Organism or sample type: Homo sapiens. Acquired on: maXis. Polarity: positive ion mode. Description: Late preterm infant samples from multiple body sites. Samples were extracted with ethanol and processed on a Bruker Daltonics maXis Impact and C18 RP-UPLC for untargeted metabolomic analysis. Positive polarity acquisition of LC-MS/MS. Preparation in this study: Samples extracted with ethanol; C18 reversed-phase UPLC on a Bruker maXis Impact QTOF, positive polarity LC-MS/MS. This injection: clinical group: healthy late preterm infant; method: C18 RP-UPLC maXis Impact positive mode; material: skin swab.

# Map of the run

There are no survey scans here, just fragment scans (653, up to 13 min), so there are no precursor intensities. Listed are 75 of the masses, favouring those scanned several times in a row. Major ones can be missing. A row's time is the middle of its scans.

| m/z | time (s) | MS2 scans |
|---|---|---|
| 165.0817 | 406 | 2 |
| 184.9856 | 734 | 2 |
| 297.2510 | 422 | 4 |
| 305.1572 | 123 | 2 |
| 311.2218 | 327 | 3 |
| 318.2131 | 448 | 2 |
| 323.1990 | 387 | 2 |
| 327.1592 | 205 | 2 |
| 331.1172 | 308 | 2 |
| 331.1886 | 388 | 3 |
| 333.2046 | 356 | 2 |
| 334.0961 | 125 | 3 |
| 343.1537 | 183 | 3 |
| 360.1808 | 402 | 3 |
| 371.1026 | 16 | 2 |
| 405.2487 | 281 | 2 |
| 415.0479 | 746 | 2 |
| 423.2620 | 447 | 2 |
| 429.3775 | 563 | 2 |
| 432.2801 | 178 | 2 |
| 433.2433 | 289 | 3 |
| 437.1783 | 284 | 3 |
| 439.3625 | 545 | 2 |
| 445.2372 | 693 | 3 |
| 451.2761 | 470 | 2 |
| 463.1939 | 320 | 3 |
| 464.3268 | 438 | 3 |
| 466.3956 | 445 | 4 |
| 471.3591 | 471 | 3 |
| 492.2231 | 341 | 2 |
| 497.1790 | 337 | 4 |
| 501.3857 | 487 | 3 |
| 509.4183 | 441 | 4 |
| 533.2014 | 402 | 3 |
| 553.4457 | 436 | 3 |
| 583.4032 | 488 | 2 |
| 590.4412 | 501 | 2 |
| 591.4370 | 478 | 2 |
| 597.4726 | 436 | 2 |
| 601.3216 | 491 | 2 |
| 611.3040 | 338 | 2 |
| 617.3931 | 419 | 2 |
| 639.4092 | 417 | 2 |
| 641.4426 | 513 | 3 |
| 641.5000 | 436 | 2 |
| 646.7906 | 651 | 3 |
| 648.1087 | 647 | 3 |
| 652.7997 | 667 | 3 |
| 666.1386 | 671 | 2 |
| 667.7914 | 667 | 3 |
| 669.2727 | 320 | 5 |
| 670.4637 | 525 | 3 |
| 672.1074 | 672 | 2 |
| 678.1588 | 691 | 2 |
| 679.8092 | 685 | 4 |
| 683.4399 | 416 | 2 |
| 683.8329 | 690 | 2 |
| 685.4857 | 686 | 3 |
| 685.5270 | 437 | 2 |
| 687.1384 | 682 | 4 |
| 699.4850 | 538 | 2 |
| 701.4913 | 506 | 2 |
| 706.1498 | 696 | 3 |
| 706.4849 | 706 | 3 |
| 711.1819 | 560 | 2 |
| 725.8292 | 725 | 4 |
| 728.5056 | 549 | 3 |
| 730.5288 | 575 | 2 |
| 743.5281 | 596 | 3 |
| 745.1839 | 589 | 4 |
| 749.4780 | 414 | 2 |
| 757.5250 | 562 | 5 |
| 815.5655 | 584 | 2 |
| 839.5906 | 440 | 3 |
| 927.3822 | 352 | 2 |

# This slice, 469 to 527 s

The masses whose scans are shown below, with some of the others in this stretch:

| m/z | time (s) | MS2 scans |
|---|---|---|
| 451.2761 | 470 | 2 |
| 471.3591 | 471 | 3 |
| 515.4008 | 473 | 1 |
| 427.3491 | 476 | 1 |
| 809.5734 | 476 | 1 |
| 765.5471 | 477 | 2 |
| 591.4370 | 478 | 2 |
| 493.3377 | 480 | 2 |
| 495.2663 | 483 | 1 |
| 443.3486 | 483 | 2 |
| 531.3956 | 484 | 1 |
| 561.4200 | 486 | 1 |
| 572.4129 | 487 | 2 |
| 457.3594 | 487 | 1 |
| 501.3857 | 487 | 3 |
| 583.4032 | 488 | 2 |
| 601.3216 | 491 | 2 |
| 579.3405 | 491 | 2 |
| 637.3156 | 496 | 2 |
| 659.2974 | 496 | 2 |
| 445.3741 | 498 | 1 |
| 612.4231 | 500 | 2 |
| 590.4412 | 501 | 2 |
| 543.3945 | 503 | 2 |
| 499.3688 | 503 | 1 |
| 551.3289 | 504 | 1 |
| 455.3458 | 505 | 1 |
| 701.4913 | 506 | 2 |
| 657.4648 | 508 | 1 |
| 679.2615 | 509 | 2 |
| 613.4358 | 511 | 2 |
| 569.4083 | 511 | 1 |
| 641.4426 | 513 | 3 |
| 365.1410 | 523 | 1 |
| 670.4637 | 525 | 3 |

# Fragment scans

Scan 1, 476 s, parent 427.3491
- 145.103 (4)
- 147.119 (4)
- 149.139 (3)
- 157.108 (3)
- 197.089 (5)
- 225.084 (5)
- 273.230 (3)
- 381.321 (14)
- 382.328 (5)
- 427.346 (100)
Losses from the precursor: CH3NO to 382.328. Small ions: 149.139 C5H17N4O+. Formula: undetermined. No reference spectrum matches.

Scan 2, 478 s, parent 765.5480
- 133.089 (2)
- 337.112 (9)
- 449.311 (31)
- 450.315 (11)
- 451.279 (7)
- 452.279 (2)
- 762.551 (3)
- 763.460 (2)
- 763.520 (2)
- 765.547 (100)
Ion formula probably C42H79NaO8P+. This ion alone may not settle the call.

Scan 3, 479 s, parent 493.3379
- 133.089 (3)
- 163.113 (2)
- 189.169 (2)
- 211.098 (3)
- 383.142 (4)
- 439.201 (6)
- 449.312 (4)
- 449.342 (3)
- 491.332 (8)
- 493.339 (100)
Ion formula probably C29H46N2NaO3+. This ion alone may not settle the call.

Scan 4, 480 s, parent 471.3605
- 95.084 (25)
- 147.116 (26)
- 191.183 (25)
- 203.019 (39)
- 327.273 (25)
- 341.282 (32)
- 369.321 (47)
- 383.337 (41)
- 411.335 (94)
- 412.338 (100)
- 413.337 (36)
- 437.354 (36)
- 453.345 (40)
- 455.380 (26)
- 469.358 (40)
Ion formula probably C29H47N2O3+. This scan alone may not settle the call. (p = 0.83).
Peaks:
m/z 453.345 C29H45N2O2+
m/z 413.337 C28H45O2+
m/z 411.335 C27H43N2O+
m/z 147.116 C11H15+
m/z 95.084 C7H11+

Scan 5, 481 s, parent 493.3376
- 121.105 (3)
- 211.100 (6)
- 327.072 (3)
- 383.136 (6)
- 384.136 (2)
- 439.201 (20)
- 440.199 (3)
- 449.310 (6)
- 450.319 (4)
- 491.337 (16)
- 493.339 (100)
Ion formula probably C29H46N2NaO3+. This ion alone may not settle the call.

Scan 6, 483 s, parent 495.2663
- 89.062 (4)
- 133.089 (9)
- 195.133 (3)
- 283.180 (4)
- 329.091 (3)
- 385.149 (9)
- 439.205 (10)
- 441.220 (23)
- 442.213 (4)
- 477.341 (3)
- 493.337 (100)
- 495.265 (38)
Composition C30H40O4P+; not identified further. This scan alone may not settle the call. Much of the strong signal is not assigned to this ion.

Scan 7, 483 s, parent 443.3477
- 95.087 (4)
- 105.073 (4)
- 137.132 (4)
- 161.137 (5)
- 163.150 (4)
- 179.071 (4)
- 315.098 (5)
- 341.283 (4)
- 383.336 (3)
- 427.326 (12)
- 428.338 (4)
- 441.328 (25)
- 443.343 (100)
Small ions: 163.150 C12H19+, 95.087 C7H11+. Formula candidates: C24H47N2O5+ 0.32. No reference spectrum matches.

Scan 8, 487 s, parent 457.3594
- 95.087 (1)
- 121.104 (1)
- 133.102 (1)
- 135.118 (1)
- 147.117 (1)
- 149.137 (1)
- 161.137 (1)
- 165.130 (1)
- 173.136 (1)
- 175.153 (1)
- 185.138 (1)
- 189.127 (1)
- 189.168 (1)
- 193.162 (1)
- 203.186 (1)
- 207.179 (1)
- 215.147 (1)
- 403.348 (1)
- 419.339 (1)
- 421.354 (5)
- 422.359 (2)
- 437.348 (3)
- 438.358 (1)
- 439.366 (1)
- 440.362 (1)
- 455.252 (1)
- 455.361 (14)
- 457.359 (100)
Ion formula probably C30H47O3+. What was isolated is the M+2 isotope of that ion.

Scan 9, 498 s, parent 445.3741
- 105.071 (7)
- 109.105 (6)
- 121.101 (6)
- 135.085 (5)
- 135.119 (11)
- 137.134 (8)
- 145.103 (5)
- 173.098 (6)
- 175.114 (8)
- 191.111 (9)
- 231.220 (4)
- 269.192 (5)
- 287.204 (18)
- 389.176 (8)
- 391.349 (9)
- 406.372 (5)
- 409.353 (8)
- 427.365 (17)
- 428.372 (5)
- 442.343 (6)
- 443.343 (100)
Losses from the precursor: H2O to 427.365. Small ions: 137.134 C10H17+. Formula: undetermined. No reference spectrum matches.

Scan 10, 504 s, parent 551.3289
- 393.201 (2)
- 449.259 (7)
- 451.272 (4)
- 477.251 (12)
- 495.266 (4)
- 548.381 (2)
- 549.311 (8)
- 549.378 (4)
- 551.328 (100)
Ion C33H44FN2O4+, likely [M+H]+ of C33H43FN2O4; structure open. This scan alone may not settle the call. (p = 0.71).
Peaks:
m/z 551.328 precursor
m/z 495.266 C29H36FN2O4+
m/z 477.251 C29H34FN2O3+
m/z 393.201 C24H26FN2O2+
Ranked candidates for C33H43FN2O4 [M+H]+:
Cc1nc2c(cc(C3CCC(C)(C)CC3)n2C)c(-c2cc(F)c3c(c2C)CCCO3)c1C(OC(C)(C)C)C(=O)O, p=27%
something else, p=73%

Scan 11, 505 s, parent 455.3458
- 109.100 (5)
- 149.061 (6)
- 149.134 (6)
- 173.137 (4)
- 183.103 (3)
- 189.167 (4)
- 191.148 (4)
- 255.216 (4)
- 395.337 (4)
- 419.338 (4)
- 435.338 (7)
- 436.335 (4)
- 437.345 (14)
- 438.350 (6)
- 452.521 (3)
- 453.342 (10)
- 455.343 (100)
Losses from the precursor: HF to 435.338. Small ions: 149.134 C11H17+. Formula: undetermined. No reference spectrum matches.

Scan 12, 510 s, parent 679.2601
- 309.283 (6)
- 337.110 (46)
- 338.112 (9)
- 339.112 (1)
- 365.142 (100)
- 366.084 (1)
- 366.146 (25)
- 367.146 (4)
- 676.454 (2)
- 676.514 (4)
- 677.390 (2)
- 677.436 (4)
Formula candidates: C33H43O15+ 0.39; C31H44NaO15+ 0.08. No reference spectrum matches.

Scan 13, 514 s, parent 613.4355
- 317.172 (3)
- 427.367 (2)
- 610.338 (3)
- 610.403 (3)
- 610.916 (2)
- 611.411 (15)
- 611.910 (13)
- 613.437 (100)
Ion formula probably C32H62NaO9+. This ion alone may not settle the call.

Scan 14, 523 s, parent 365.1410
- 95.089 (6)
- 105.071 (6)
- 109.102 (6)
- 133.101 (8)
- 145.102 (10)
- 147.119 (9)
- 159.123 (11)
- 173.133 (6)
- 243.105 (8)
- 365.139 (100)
Ion formula probably C22H21O5+.

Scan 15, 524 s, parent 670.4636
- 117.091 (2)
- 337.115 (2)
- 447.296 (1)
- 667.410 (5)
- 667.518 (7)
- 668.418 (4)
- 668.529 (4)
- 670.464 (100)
Ion formula probably C38H65NNaO7+. This ion alone may not settle the call.

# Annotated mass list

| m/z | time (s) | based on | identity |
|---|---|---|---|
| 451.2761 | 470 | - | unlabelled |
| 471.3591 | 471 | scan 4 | tentatively C29H47N2O3+ |
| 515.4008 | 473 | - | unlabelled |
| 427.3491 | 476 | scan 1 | unlabelled |
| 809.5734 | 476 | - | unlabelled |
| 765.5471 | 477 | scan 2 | tentatively C42H79NaO8P+ |
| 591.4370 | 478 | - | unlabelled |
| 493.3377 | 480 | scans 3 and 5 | tentatively C29H46N2NaO3+ |
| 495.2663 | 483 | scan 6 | probably C30H40O4P+ (the spectrum may be mixed) |
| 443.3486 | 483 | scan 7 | unlabelled |
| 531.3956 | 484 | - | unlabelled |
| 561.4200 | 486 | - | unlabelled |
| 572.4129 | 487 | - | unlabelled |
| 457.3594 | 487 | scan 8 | perhaps an isotope peak of C30H47O3+ |
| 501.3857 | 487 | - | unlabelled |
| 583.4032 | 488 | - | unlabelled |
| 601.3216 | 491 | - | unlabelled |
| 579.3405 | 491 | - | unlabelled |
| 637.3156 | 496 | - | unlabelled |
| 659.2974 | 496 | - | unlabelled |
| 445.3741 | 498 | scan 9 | unlabelled |
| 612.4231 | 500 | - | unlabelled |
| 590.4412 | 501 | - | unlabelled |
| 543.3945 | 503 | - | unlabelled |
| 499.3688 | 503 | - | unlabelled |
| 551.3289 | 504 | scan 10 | probably C33H43FN2O4 [M+H]+ |
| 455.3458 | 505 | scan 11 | unlabelled |
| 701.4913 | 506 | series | probably an ethoxylated polymer, one of a series with steps of C2H4O |
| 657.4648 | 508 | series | probably an ethoxylated polymer, one of a series with steps of C2H4O |
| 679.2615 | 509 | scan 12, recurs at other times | unlabelled (perhaps background, or a peak's tail) |
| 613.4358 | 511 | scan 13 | tentatively C32H62NaO9+, in a PEG-type series, so probably a contaminant |
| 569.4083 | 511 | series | probably an ethoxylated polymer, one of a series with steps of C2H4O |
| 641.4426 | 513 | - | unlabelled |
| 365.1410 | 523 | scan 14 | tentatively C22H21O5+ |
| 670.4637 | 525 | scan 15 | tentatively C38H65NNaO7+ |